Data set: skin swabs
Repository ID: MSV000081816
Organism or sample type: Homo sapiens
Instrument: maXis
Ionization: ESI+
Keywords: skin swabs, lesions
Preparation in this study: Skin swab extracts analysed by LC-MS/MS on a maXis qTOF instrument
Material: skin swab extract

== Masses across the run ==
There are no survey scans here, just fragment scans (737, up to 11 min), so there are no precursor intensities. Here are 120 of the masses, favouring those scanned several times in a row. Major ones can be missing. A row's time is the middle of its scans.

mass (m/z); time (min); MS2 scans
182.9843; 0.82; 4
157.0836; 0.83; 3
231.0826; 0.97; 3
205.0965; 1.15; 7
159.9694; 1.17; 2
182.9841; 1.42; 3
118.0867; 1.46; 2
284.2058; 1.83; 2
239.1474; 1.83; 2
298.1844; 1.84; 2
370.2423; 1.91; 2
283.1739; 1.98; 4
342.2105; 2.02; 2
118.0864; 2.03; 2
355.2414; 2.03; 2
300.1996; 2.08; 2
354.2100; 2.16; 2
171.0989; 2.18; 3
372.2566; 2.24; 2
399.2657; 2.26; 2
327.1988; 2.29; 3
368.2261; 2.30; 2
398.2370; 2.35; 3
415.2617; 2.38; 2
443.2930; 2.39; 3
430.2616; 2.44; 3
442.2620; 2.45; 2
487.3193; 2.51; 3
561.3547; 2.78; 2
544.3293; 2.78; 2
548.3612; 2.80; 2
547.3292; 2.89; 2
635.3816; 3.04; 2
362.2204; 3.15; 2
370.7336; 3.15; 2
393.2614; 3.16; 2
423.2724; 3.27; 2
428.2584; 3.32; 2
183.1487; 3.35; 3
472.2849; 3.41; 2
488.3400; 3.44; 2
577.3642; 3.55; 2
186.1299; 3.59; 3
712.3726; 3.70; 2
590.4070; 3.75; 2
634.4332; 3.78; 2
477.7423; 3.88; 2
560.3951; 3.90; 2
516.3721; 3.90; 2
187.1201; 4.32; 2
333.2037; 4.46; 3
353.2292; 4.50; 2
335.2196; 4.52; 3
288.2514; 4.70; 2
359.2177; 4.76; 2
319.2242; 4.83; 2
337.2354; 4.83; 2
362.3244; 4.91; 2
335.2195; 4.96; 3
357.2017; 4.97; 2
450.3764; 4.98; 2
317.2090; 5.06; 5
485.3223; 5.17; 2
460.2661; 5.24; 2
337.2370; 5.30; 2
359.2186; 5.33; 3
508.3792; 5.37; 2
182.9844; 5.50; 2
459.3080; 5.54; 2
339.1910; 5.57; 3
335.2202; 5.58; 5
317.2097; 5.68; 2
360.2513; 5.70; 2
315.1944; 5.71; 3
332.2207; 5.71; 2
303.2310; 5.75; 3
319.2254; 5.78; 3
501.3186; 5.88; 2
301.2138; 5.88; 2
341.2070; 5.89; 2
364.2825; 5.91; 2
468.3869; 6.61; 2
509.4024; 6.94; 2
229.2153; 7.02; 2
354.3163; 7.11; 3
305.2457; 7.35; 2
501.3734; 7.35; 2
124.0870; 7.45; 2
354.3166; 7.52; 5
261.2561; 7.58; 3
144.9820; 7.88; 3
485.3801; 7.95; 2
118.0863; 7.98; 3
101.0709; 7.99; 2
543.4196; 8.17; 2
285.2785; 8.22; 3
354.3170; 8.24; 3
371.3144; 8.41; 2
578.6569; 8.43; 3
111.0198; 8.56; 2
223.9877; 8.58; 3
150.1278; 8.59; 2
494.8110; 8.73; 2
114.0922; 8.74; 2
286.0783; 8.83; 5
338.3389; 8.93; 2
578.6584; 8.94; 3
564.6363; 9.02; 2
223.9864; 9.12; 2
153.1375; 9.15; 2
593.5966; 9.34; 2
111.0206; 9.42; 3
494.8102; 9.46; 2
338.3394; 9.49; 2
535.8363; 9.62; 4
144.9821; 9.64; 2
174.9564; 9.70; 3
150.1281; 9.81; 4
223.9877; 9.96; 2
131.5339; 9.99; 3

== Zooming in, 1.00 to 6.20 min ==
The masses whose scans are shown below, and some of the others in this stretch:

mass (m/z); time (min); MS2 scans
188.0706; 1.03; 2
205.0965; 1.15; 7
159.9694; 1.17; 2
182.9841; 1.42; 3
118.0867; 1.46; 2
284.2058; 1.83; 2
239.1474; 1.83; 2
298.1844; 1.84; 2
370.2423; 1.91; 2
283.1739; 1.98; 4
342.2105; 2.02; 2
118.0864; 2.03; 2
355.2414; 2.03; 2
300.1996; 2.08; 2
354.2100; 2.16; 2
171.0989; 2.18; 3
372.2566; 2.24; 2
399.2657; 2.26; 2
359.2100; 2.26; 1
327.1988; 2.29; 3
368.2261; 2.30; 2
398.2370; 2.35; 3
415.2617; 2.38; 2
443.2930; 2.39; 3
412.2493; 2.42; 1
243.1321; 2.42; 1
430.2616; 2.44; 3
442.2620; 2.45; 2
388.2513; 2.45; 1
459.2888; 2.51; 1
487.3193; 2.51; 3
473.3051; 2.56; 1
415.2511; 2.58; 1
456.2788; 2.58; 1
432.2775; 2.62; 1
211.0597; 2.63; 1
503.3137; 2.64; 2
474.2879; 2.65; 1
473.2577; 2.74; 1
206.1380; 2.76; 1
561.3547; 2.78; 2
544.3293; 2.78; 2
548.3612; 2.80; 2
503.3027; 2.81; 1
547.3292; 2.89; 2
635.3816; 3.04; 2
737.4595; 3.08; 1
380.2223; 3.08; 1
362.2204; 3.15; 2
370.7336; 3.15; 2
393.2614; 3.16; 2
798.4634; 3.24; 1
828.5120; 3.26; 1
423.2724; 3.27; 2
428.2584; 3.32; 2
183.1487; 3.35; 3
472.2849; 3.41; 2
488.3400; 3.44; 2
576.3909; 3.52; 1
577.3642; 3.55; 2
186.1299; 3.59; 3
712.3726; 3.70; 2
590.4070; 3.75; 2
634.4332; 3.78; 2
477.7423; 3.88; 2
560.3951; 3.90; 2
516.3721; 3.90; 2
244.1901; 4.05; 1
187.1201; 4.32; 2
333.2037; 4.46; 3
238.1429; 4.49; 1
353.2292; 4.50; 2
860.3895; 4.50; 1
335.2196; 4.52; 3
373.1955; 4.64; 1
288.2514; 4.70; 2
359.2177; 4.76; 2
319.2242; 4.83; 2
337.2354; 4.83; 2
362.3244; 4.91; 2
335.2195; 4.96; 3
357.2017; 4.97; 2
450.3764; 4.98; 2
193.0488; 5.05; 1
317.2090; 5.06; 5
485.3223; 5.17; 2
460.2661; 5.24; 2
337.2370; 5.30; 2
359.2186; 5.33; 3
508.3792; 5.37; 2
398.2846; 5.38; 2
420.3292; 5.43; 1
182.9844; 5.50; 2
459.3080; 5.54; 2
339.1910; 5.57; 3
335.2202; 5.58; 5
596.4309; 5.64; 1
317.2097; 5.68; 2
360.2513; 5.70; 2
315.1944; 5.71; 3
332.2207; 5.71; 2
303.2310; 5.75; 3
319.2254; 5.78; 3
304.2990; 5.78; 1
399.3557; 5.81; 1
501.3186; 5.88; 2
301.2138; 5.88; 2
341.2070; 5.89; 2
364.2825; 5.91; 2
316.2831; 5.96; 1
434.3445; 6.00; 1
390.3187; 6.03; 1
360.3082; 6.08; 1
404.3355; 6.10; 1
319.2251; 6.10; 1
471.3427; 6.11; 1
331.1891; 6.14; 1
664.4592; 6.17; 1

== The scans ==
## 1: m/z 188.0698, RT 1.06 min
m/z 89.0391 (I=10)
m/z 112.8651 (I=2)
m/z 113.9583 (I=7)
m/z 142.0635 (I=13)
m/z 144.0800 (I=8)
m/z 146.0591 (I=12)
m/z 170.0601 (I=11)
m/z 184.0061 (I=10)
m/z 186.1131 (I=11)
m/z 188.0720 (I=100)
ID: Ion formula C11H10NO2+; adduct and structure open. Estimated probability 0.99.
Peak formulas, by exact mass:
  188.0720 C11H10NO2+ precursor
  170.0601 C11H8NO+ (H2O lost)
  146.0591 C9H8NO+ (C2H2O lost)
  144.0800 C10H10N+ (CO2 lost)
  142.0635 C10H8N+ (CH2O2 lost)
  89.0391 C7H5+ (C4H5NO2 lost)

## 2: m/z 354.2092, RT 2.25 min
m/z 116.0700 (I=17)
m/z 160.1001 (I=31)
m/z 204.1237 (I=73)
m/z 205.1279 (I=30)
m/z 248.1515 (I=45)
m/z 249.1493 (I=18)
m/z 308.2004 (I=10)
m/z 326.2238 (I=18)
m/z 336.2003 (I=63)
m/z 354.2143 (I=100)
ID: Ion C15H32NO8+, likely [M+H]+ of C15H31NO8; structure open. Estimated probability 0.92.
Peak formulas, by exact mass:
  354.2143 C15H32NO8+ precursor
  336.2003 C15H30NO7+ (H2O lost)
  248.1515 C11H22NO5+
  204.1237 C9H18NO4+
  116.0700 C5H10NO2+

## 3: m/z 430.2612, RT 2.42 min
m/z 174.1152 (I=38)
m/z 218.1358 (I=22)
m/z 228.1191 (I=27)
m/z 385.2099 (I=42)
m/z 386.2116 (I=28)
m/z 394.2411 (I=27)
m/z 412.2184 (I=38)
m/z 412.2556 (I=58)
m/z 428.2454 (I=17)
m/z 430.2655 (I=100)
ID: Neutral losses: 2 H2O to 394.2411. Formula: undetermined. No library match.

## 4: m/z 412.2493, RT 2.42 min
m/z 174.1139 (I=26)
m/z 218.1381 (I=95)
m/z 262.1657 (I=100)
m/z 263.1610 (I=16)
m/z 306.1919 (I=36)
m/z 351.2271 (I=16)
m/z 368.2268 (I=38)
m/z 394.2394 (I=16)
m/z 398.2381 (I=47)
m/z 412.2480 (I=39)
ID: Best ion formula, uncertain: C18H38NO9+. This ion alone may not settle the call. Estimated probability 0.59.
Peak formulas, by exact mass:
  398.2381 C17H36NO9+ (CH2 lost)
  394.2394 C18H36NO8+ (H2O lost)
  368.2268 C16H34NO8+ (C2H4O lost)
  306.1919 C14H28NO6+
  263.1610 C16H23O3+
  262.1657 C12H24NO5+
  218.1381 C10H20NO4+
  174.1139 C8H16NO3+

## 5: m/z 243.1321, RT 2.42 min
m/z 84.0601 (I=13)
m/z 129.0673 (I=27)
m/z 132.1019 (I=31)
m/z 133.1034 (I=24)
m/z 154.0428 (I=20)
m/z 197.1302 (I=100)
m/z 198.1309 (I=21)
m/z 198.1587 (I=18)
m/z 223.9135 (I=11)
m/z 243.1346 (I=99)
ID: Ion C11H19N2O4+, likely [M+H]+ of C11H18N2O4; structure open. Estimated probability 0.78. Class: Carboxylic acids and derivatives.
Peak formulas, by exact mass:
  243.1346 C11H19N2O4+ precursor
  197.1302 C10H17N2O2+ (CH2O2 lost)
  132.1019 C6H14NO2+
  129.0673 C5H9N2O2+
Candidates for C11H18N2O4 [M+H]+, with the chance of each:
  Pyroglutamylleucine, CC(C)CC(NC(=O)C1CCC(=O)N1)C(=O)O (0.27)
  PyroglutamylIsoleucine, CCC(C)C(NC(=O)C1CCC(=O)N1)C(=O)O (0.05)
  something else (0.68)

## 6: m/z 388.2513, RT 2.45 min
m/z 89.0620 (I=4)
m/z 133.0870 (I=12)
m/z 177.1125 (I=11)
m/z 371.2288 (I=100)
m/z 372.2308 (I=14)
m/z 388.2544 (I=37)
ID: [M+NH4]+ of C16H34O9, probably Octaethylene glycol, OCCOCCOCCOCCOCCOCCOCCOCCO. Estimated probability 0.89. Class: Organooxygen compounds.
Peak formulas, by exact mass:
  388.2544 C16H38NO9+ precursor
  371.2288 C16H35O9+ (NH3 lost)
  177.1125 C8H17O4+ (piece *CCOCCOCCOCCO)
  133.0870 C6H13O3+ (piece *CCOCCOCCO)
Candidates for C16H34O9 [M+NH4]+, with the chance of each:
  Octaethylene glycol, OCCOCCOCCOCCOCCOCCOCCOCCO (0.89)
  something else (0.11)

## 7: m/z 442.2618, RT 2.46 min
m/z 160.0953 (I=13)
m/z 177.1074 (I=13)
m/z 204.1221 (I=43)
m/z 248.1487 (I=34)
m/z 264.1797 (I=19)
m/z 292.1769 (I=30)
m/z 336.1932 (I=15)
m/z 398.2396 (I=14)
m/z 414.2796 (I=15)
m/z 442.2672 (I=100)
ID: Ion C19H40NO10+, likely [M+H]+ of C19H39NO10; structure open. A better scan would help confirm this. Estimated probability 0.70.
Peak formulas, by exact mass:
  442.2672 C19H40NO10+ precursor
  398.2396 C17H36NO9+ (C2H4O lost)
  292.1769 C13H26NO6+
  264.1797 C12H26NO5+
  248.1487 C11H22NO5+
  204.1221 C9H18NO4+
  160.0953 C7H14NO3+
Candidates for C19H39NO10 [M+H]+, with the chance of each:
  O=CN(CCOCCOCCOCCO)CCOCCOCCOCCOCCO (in silico) (0.12)
  something else (0.88)

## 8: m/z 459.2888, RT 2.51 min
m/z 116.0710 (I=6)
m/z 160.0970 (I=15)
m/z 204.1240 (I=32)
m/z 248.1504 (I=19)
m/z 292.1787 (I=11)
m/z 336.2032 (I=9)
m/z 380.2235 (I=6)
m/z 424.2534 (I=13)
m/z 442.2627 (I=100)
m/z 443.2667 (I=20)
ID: Comes out with scan 7, and the two masses fit one molecule, C19H39NO10, as [M+H]+ there and [M+NH4]+ here. So this ion is probably C19H43N2O10+.
Peak formulas, by exact mass:
  442.2627 C19H40NO10+ (NH3 lost)
  424.2534 C19H38NO9+ (H2O + NH3 lost)
  380.2235 C17H34NO8+
  248.1504 C11H22NO5+
  204.1240 C9H18NO4+
  160.0970 C7H14NO3+
  116.0710 C5H10NO2+

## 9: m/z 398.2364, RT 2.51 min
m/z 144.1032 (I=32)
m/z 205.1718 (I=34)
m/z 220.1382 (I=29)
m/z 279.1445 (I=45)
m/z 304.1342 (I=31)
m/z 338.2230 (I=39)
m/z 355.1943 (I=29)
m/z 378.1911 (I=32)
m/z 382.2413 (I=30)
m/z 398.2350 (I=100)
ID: Best ion formula, uncertain: C17H36NO9+. A better scan would help confirm this.

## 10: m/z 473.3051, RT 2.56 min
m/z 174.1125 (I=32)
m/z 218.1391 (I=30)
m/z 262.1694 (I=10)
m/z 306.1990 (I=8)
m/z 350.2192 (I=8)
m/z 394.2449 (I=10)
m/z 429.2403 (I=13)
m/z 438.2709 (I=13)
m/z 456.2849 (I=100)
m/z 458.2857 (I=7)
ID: Best ion formula, uncertain: C20H45N2O10+. This ion alone may not settle the call. Estimated probability 0.68.
Peak formulas, by exact mass:
  456.2849 C20H42NO10+ (NH3 lost)
  438.2709 C20H40NO9+ (H2O + NH3 lost)
  429.2403 C17H37N2O10+ (C3H8 lost)
  394.2449 C18H36NO8+
  218.1391 C10H20NO4+
  174.1125 C8H16NO3+

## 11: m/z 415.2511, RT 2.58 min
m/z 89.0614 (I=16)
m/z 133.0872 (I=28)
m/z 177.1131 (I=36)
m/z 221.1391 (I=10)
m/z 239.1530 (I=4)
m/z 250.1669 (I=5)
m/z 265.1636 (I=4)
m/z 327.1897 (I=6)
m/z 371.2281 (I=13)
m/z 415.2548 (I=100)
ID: Formula C18H38O10, ion [M+H]+. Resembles Nonaethylene glycol (OCCOCCOCCOCCOCCOCCOCCOCCOCCO) but not peak for peak; possibly an isomer. Compound class: Organooxygen compounds.
Peak formulas, by exact mass:
  415.2548 C18H39O10+ precursor
  371.2281 C16H35O9+ (C2H4O lost)
  265.1636 C12H25O6+
  221.1391 C10H21O5+
  177.1131 C8H17O4+
  133.0872 C6H13O3+
  89.0614 C4H9O2+

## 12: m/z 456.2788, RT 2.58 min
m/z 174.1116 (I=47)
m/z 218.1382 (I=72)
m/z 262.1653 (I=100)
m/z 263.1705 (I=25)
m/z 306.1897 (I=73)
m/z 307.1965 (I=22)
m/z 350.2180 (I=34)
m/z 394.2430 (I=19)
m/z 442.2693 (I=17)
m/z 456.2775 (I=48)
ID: Best ion formula, uncertain: C20H42NO10+. This ion alone may not settle the call. Estimated probability 0.81.
Peak formulas, by exact mass:
  456.2775 C20H42NO10+ precursor
  442.2693 C19H40NO10+ (CH2 lost)
  394.2430 C18H36NO8+ (C2H6O2 lost)
  350.2180 C16H32NO7+
  306.1897 C14H28NO6+
  262.1653 C12H24NO5+
  218.1382 C10H20NO4+
  174.1116 C8H16NO3+

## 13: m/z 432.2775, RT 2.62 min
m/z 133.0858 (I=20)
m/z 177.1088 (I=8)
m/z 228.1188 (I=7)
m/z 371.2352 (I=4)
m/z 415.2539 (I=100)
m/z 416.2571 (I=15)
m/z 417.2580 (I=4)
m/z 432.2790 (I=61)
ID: Comes out with scan 11, and together they fit one molecule, C18H38O10, as [M+H]+ there and [M+NH4]+ here. [M+NH4]+ of C18H38O10; best candidate, uncertain: Nonaethylene glycol, OCCOCCOCCOCCOCCOCCOCCOCCOCCO. Estimated probability 0.65.
Peak formulas, by exact mass:
  432.2790 C18H42NO10+ precursor
  415.2539 C18H39O10+ (NH3 lost)
  133.0858 C6H13O3+
Candidates for C18H38O10 [M+NH4]+, with the chance of each:
  Nonaethylene glycol, OCCOCCOCCOCCOCCOCCOCCOCCOCCO (0.65)
  something else (0.35)

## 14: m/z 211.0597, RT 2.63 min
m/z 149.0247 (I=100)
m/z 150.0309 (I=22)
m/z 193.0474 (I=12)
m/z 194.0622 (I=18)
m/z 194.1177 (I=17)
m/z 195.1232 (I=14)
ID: Ion C10H11O5+, likely [M+H]+ of C10H10O5; structure open. Estimated probability 0.97.
Peak formulas, by exact mass:
  193.0474 C10H9O4+ (H2O lost)
  149.0247 C8H5O3+ (C2H6O2 lost)
Candidates for C10H10O5 [M+H]+, with the chance of each:
  O=C(O)c1ccccc1C(=O)OCCO (0.18)
  4-[(2-hydroxyethoxy)carbonyl]benzoic acid, O=C(O)c1ccc(C(=O)OCCO)cc1 (0.11)
  something else (0.71)

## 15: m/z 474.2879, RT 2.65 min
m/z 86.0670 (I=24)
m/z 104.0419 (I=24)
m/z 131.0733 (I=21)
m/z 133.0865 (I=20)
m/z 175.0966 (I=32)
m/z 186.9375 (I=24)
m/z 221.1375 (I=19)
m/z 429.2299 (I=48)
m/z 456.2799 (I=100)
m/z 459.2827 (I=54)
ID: Neutral losses: H2O to 456.2799, C2H7N to 429.2299. Formula: undetermined. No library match.

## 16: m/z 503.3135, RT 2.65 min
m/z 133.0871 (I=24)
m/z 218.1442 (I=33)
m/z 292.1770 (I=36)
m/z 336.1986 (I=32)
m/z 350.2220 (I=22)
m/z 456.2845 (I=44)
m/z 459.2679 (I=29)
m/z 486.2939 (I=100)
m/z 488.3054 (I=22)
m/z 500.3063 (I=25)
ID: Formula: undetermined. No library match.

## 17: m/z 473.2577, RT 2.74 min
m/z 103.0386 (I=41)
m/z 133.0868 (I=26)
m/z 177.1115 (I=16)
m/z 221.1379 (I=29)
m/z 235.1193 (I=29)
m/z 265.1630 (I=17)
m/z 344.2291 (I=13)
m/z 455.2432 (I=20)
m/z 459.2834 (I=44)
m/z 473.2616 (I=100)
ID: Best ion formula, uncertain: C20H41O12+. Estimated probability 0.83.
Peak formulas, by exact mass:
  473.2616 C20H41O12+ precursor
  455.2432 C20H39O11+ (H2O lost)
  265.1630 C12H25O6+
  235.1193 C10H19O6+
  221.1379 C10H21O5+
  177.1115 C8H17O4+
  133.0868 C6H13O3+
  103.0386 C4H7O3+

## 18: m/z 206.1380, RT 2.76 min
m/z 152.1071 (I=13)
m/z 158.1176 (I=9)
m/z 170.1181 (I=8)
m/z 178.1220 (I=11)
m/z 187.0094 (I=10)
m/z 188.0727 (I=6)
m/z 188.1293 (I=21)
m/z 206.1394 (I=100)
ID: Best ion formula, uncertain: C9H20NO4+. Estimated probability 0.73.
Peak formulas, by exact mass:
  206.1394 C9H20NO4+ precursor
  188.1293 C9H18NO3+ (H2O lost)
  170.1181 C9H16NO2+ (2 H2O lost)
  158.1176 C8H16NO2+ (CH4O2 lost)
  152.1071 C9H14NO+ (3 H2O lost)

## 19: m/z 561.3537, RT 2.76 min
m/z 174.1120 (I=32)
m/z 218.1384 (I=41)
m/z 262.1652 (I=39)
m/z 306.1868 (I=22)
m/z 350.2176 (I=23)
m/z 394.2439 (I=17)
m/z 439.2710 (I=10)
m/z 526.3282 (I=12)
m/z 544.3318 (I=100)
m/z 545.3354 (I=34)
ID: Best ion formula, uncertain: C24H53N2O12+. Estimated probability 0.73.
Peak formulas, by exact mass:
  544.3318 C24H50NO12+ (NH3 lost)
  306.1868 C21H24NO+
  262.1652 C12H24NO5+
  218.1384 C10H20NO4+
  174.1120 C8H16NO3+
Candidates for C24H49NO12 [M+NH4]+, with the chance of each:
  CC(=O)NCCOCCOCCOCCOCCOCCOCCOCCOCCOCCOCCO (in silico) (0.12)
  CC(=O)N(CCOCCOCCOCCOCCO)CCOCCOCCOCCOCCOCCO (in silico) (0.04)
  something else (0.84)

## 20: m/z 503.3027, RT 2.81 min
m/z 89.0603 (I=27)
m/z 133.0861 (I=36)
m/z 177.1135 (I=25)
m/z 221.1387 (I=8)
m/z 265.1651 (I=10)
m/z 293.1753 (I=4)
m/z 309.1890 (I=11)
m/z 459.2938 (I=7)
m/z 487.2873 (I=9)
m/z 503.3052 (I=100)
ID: Ion formula C22H47O12+; adduct and structure open. Estimated probability 0.95. Class: Organooxygen compounds.
Peak formulas, by exact mass:
  503.3052 C22H47O12+ precursor
  309.1890 C14H29O7+
  265.1651 C12H25O6+
  221.1387 C10H21O5+
  177.1135 C8H17O4+
  133.0861 C6H13O3+
  89.0603 C4H9O2+

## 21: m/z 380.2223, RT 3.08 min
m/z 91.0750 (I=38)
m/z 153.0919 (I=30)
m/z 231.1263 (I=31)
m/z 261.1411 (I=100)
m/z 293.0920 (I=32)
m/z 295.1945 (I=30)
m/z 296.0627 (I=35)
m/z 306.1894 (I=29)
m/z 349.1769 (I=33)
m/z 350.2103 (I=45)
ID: Neutral losses: CH2O to 350.2103, CH5N to 349.1769. Low-mass fragments fit 91.0750 C4H11O2+. Formula: undetermined. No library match.

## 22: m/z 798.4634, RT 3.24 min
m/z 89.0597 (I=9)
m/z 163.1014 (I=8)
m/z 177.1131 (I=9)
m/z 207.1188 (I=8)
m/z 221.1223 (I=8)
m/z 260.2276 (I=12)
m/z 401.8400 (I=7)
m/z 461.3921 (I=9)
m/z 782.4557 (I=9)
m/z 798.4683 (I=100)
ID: Low-mass fragments fit 89.0597 C4H9O2+. Possible markers: 89.0597 (polyethylene glycol unit). Formula: undetermined. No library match.

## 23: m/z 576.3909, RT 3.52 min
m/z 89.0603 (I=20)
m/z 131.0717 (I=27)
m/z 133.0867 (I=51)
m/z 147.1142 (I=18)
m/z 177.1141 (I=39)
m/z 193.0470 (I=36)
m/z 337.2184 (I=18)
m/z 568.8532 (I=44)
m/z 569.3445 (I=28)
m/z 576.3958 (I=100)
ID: Low-mass fragments fit 89.0603 C4H9O2+. Possible markers: 89.0603 (polyethylene glycol unit). Formula: undetermined. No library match.

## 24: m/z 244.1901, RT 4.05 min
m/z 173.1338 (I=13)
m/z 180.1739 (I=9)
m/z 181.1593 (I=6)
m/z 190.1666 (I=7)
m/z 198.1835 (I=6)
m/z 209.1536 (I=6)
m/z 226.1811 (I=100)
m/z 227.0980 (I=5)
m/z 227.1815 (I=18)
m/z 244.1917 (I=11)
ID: Ion C13H26NO3+, likely [M+H]+ of C13H25NO3; structure open. Estimated probability 0.94.
Peak formulas, by exact mass:
  244.1917 C13H26NO3+ precursor
  226.1811 C13H24NO2+ (H2O lost)
  209.1536 C13H21O2+ (H2O + NH3 lost)
  198.1835 C12H24NO+ (CH2O2 lost)
  181.1593 C12H21O+ (CH5NO2 lost)
  180.1739 C12H22N+ (CH2O2 + H2O lost)
  173.1338 C13H17+

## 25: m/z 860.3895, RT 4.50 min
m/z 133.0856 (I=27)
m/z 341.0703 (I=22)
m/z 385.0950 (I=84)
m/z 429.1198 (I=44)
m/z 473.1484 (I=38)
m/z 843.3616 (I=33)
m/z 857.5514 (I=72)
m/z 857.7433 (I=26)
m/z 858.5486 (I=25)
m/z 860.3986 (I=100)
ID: Neutral losses: NH3 to 843.3616. Formula: undetermined. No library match.

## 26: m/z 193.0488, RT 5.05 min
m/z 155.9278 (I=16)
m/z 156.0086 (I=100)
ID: Best ion formula, uncertain: C10H9O4+. May be an in-source fragment. Much of the strong signal is not assigned to this ion.

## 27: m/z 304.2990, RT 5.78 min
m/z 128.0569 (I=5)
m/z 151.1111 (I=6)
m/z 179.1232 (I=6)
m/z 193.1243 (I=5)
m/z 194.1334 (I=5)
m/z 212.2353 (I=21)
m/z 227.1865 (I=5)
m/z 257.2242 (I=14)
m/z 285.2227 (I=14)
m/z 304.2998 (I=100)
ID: Tentatively Benzododecinium, CCCCCCCCCCCC[N+](C)(C)Cc1ccccc1 or a related isomer (C21H38N, [M]+).

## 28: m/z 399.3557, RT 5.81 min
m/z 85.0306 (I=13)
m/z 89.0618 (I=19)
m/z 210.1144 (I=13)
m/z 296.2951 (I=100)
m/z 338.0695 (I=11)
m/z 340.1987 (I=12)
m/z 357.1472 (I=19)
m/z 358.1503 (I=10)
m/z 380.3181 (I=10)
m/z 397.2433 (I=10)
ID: Best ion formula, uncertain: C23H47N2O3+.

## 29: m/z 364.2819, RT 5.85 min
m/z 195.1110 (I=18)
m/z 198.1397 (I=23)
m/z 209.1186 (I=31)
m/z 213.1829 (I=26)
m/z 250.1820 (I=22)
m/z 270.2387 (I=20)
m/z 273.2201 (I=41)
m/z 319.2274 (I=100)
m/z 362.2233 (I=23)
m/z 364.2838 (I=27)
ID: Neutral losses: C3H9NO2 to 273.2201. Formula candidates: C22H38NO3+ 0.31. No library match.

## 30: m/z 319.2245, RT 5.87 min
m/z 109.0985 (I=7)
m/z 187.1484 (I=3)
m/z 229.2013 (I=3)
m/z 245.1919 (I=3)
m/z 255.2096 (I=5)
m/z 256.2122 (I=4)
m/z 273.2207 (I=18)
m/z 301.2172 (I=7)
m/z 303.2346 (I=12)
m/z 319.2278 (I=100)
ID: Ion C20H31O3+, likely [M+H]+ of C20H30O3; structure open.

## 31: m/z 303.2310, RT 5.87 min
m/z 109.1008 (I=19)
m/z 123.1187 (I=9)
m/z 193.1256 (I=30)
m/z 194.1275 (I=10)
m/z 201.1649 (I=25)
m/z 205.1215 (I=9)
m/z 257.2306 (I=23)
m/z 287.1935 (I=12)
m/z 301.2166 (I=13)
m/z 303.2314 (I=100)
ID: Ion formula C20H31O2+; adduct and structure open.

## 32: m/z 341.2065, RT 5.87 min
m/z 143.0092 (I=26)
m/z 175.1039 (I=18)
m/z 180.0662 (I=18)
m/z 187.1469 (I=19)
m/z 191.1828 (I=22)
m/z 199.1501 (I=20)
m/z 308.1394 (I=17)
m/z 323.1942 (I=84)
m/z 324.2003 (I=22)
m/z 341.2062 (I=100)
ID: Ion formula C20H30NaO3+; adduct and structure open. This ion alone may not settle the call.

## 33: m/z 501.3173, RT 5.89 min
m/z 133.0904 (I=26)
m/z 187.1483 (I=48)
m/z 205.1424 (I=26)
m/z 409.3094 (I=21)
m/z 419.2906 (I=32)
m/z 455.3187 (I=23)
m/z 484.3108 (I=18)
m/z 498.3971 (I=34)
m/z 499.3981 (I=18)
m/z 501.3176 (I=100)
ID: Best ion formula, uncertain: C30H45O6+. A better scan would help confirm this.

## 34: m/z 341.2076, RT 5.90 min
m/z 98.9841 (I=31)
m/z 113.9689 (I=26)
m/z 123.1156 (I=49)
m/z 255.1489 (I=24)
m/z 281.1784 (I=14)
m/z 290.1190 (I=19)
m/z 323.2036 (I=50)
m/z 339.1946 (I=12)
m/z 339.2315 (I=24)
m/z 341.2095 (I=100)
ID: Ion formula C20H30NaO3+; adduct and structure open. This ion alone may not settle the call.

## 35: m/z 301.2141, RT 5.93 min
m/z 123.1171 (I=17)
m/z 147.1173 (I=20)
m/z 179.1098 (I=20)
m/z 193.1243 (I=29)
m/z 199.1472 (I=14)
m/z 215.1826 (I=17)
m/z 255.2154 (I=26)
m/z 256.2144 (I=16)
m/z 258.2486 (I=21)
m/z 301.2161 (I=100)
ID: Best ion formula, uncertain: C20H29O2+.

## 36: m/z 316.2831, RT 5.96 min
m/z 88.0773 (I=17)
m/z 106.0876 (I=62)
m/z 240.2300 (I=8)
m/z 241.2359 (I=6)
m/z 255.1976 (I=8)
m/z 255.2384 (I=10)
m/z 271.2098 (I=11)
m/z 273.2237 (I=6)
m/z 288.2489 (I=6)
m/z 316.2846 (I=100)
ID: Best ion formula, uncertain: C18H38NO3+. Estimated probability 0.62.
Peak formulas, by exact mass:
  316.2846 C18H38NO3+ precursor
  240.2300 C15H30NO+ (C3H8O2 lost)
  106.0876 C4H12NO2+
  88.0773 C4H10NO+

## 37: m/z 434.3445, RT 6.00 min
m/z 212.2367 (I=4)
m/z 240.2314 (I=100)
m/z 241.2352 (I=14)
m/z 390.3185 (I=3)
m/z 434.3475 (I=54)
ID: Ion C23H48NO6+, likely [M+H]+ of C23H47NO6; structure open. Estimated probability 0.84.
Peak formulas, by exact mass:
  434.3475 C23H48NO6+ precursor
  240.2314 C15H30NO+
  212.2367 C14H30N+
Candidates for C23H47NO6 [M+H]+, with the chance of each:
  CCCCCCCCCCCCN(C=O)CCOCCOCCOCCOCCO (in silico) (0.23)
  something else (0.77)

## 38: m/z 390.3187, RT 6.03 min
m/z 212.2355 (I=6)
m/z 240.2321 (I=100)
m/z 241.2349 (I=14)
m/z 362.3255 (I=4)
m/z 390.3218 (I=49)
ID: Ion C21H44NO5+, likely [M+H]+ of C21H43NO5; structure open. Estimated probability 0.82.
Peak formulas, by exact mass:
  390.3218 C21H44NO5+ precursor
  362.3255 C20H44NO4+ (CO lost)
  240.2321 C15H30NO+
  212.2355 C14H30N+
Candidates for C21H43NO5 [M+H]+, with the chance of each:
  CCCCCCCCCCCCN(C=O)CCOCCOCCOCCO (in silico) (0.23)
  something else (0.77)

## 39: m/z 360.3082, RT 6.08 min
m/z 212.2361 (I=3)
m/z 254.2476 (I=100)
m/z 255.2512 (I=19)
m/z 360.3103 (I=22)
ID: Best ion formula, uncertain: C20H42NO4+. Estimated probability 0.66.
Peak formulas, by exact mass:
  360.3103 C20H42NO4+ precursor
  254.2476 C16H32NO+

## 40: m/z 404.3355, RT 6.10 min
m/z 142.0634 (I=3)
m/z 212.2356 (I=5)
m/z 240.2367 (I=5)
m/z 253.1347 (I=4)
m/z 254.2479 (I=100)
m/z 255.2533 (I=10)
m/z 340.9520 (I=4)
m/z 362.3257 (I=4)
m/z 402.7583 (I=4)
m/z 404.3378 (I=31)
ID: Ion C22H46NO5+, likely [M+H]+ of C22H45NO5; structure open. Estimated probability 0.77.
Peak formulas, by exact mass:
  404.3378 C22H46NO5+ precursor
  254.2479 C16H32NO+
  212.2356 C14H30N+
Candidates for C22H45NO5 [M+H]+, with the chance of each:
  CCCCCCCCCCCCN(CCOCCOCCOCCO)C(C)=O (in silico) (0.16)
  something else (0.84)

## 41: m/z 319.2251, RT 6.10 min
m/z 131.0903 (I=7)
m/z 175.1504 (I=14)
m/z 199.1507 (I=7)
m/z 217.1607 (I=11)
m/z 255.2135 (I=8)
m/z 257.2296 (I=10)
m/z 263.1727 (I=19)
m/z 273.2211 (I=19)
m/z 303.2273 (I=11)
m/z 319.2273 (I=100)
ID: Best ion formula, uncertain: C20H31O3+.

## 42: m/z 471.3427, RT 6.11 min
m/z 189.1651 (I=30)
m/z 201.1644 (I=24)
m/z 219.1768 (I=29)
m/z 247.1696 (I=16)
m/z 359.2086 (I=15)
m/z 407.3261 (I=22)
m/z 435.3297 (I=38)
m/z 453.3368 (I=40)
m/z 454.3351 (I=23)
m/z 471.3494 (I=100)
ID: Best ion formula, uncertain: C30H47O4+. Estimated probability 0.89. Class: Prenol lipids.
Peak formulas, by exact mass:
  471.3494 C30H47O4+ precursor
  453.3368 C30H45O3+ (H2O lost)
  435.3297 C30H43O2+ (2 H2O lost)
  407.3261 C29H43O+ (CH2O2 + H2O lost)
  247.1696 C16H23O2+
  201.1644 C15H21+
  189.1651 C14H21+

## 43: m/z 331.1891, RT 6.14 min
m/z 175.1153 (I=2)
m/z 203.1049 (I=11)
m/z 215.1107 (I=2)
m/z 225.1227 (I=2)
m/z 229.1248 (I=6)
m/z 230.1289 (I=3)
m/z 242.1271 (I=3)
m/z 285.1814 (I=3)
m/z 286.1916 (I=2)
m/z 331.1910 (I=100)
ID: Ion C20H27O4+, likely [M+H]+ of C20H26O4; structure open.

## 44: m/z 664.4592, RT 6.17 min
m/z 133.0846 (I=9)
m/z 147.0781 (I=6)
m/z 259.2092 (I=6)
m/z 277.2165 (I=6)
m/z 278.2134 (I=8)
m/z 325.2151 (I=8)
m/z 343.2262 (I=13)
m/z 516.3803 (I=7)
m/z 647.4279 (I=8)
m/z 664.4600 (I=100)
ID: Neutral losses: NH3 to 647.4279. Formula: undetermined. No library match.

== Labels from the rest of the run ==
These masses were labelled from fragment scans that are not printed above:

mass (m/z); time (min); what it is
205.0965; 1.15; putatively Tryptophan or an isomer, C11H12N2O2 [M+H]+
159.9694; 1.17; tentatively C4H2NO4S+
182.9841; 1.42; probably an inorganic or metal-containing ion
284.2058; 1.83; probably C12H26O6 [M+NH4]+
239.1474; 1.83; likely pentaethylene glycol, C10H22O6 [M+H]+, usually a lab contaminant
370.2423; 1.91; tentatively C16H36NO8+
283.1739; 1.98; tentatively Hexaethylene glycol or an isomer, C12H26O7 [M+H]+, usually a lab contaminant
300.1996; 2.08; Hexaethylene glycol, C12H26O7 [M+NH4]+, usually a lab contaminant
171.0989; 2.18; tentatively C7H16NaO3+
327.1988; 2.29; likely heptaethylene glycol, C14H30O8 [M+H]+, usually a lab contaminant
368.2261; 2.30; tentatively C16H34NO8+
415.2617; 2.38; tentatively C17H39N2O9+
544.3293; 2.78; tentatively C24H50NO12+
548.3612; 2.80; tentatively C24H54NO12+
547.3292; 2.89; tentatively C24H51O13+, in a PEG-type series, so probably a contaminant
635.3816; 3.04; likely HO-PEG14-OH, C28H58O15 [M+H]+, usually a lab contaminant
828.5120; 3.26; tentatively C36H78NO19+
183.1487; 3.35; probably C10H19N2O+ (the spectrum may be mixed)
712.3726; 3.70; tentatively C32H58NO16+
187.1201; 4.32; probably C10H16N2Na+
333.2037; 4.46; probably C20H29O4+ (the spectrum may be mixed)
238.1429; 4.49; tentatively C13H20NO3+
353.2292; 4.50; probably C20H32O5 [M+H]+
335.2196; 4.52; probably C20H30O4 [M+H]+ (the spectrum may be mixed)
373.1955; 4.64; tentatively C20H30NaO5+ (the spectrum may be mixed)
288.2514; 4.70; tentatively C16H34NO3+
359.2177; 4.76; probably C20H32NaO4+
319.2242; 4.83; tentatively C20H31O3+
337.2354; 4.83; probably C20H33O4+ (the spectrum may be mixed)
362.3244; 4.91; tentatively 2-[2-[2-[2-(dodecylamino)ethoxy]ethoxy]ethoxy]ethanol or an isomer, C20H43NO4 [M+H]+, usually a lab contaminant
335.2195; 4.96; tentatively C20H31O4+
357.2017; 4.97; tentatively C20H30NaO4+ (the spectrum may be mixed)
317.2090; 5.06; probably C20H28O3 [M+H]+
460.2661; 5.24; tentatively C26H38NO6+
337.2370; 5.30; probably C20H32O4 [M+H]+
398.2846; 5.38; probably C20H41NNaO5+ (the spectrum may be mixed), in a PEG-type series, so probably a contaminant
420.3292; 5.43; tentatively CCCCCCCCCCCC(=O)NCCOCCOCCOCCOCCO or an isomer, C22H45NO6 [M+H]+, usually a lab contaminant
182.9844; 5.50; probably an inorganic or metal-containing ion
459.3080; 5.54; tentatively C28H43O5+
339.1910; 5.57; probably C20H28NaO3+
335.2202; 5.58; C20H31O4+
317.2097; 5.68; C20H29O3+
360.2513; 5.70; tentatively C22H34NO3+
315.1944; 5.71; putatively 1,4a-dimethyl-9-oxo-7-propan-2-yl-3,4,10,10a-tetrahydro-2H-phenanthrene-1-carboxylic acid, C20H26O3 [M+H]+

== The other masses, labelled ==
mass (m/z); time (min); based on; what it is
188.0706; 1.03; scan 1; C11H10NO2+
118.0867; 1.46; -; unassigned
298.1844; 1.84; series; likely a PEG-type polymer or detergent, in a series with steps of C2H4O
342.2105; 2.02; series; likely a PEG-type polymer or detergent, in a series with steps of C2H4O
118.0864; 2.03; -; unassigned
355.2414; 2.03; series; likely a PEG-type polymer or detergent, in a series with steps of C2H4O
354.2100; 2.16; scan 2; probably C15H31NO8 [M+H]+
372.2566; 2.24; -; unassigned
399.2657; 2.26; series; likely a PEG-type polymer or detergent, in a series with steps of C2H4O
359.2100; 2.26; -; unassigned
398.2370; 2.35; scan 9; tentatively C17H36NO9+
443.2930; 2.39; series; likely a PEG-type polymer or detergent, in a series with steps of C2H4O
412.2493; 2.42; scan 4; tentatively C18H38NO9+
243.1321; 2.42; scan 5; probably C11H18N2O4 [M+H]+
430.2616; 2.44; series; likely a PEG-type polymer or detergent, in a series with steps of C2H4O
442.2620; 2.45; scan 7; probably C19H39NO10 [M+H]+
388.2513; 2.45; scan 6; likely Octaethylene glycol, C16H34O9 [M+NH4]+, usually a lab contaminant
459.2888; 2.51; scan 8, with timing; probably [M+NH4]+ of the molecule that gives 442.2620 (C19H39NO10)
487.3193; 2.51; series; likely a PEG-type polymer or detergent, in a series with steps of C2H4O
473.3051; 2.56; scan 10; tentatively C20H45N2O10+
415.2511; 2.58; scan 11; tentatively Nonaethylene glycol or an isomer, C18H38O10 [M+H]+, usually a lab contaminant
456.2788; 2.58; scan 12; tentatively C20H42NO10+
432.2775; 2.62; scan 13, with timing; probably [M+NH4]+ of the molecule that gives 415.2511 (tentatively Nonaethylene glycol or an isomer), usually a lab contaminant
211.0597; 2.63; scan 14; probably C10H10O5 [M+H]+
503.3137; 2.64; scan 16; unassigned
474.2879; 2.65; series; likely a PEG-type polymer or detergent, in a series with steps of C2H4O
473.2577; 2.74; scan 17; tentatively C20H41O12+
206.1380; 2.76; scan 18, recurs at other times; tentatively C9H20NO4+ (perhaps background, or a peak's tail)
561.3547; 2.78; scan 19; tentatively C24H53N2O12+
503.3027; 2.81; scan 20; C22H47O12+, in a PEG-type series, so probably a contaminant
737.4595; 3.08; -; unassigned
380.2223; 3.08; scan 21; unassigned
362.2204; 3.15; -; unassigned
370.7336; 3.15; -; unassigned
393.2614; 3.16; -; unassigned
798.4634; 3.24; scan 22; unassigned
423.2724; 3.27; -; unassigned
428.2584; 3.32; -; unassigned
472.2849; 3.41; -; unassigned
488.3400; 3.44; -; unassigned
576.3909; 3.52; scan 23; unassigned
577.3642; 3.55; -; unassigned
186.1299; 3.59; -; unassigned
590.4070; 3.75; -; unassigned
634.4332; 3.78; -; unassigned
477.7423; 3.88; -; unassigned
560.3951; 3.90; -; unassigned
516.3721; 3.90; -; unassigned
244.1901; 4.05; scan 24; probably C13H25NO3 [M+H]+
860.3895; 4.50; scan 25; unassigned
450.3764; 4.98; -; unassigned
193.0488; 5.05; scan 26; tentatively C10H9O4+ (the spectrum may be mixed)
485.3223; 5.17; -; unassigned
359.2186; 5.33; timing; probably [M+Na]+ of the molecule that gives 337.2370 (C20H32O4)
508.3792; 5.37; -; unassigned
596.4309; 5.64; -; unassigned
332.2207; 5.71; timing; probably [M+NH4]+ of the molecule that gives 315.1944 (C20H26O3)
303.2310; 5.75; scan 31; probably C20H31O2+
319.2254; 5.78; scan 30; probably C20H30O3 [M+H]+
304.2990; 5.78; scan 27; tentatively Benzododecinium or an isomer, C21H38N [M]+, usually a lab contaminant
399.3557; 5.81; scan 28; tentatively C23H47N2O3+
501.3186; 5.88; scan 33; tentatively C30H45O6+
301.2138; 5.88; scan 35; tentatively C20H29O2+
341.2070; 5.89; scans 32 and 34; probably C20H30NaO3+
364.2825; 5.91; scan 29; unassigned
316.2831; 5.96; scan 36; tentatively C18H38NO3+
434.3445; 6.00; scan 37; probably C23H47NO6 [M+H]+
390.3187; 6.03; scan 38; probably C21H43NO5 [M+H]+
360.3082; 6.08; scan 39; tentatively C20H42NO4+
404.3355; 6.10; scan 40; probably C22H45NO5 [M+H]+
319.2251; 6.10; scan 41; tentatively C20H31O3+
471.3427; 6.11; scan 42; tentatively C30H47O4+
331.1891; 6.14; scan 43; probably C20H26O4 [M+H]+
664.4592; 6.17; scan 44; unassigned

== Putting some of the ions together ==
- At 2.45 min, 2 masses probably come from one molecule, C19H39NO10: 442.2620 [M+H]+ and 459.2888 [M+NH4]+.
- At 2.58 min, 2 masses probably come from one molecule, tentatively Nonaethylene glycol or an isomer (C18H38O10), usually a lab contaminant: 415.2511 [M+H]+ and 432.2775 [M+NH4]+.
- At 5.30 min, 2 masses probably come from one molecule, C20H32O4: 337.2370 [M+H]+ and 359.2186 [M+Na]+.
- At 5.71 min, 2 masses probably come from one molecule, putatively 1,4a-dimethyl-9-oxo-7-propan-2-yl-3,4,10,10a-tetrahydro-2H-phenanthrene-1-carboxylic acid (C20H26O3): 315.1944 [M+H]+ and 332.2207 [M+NH4]+.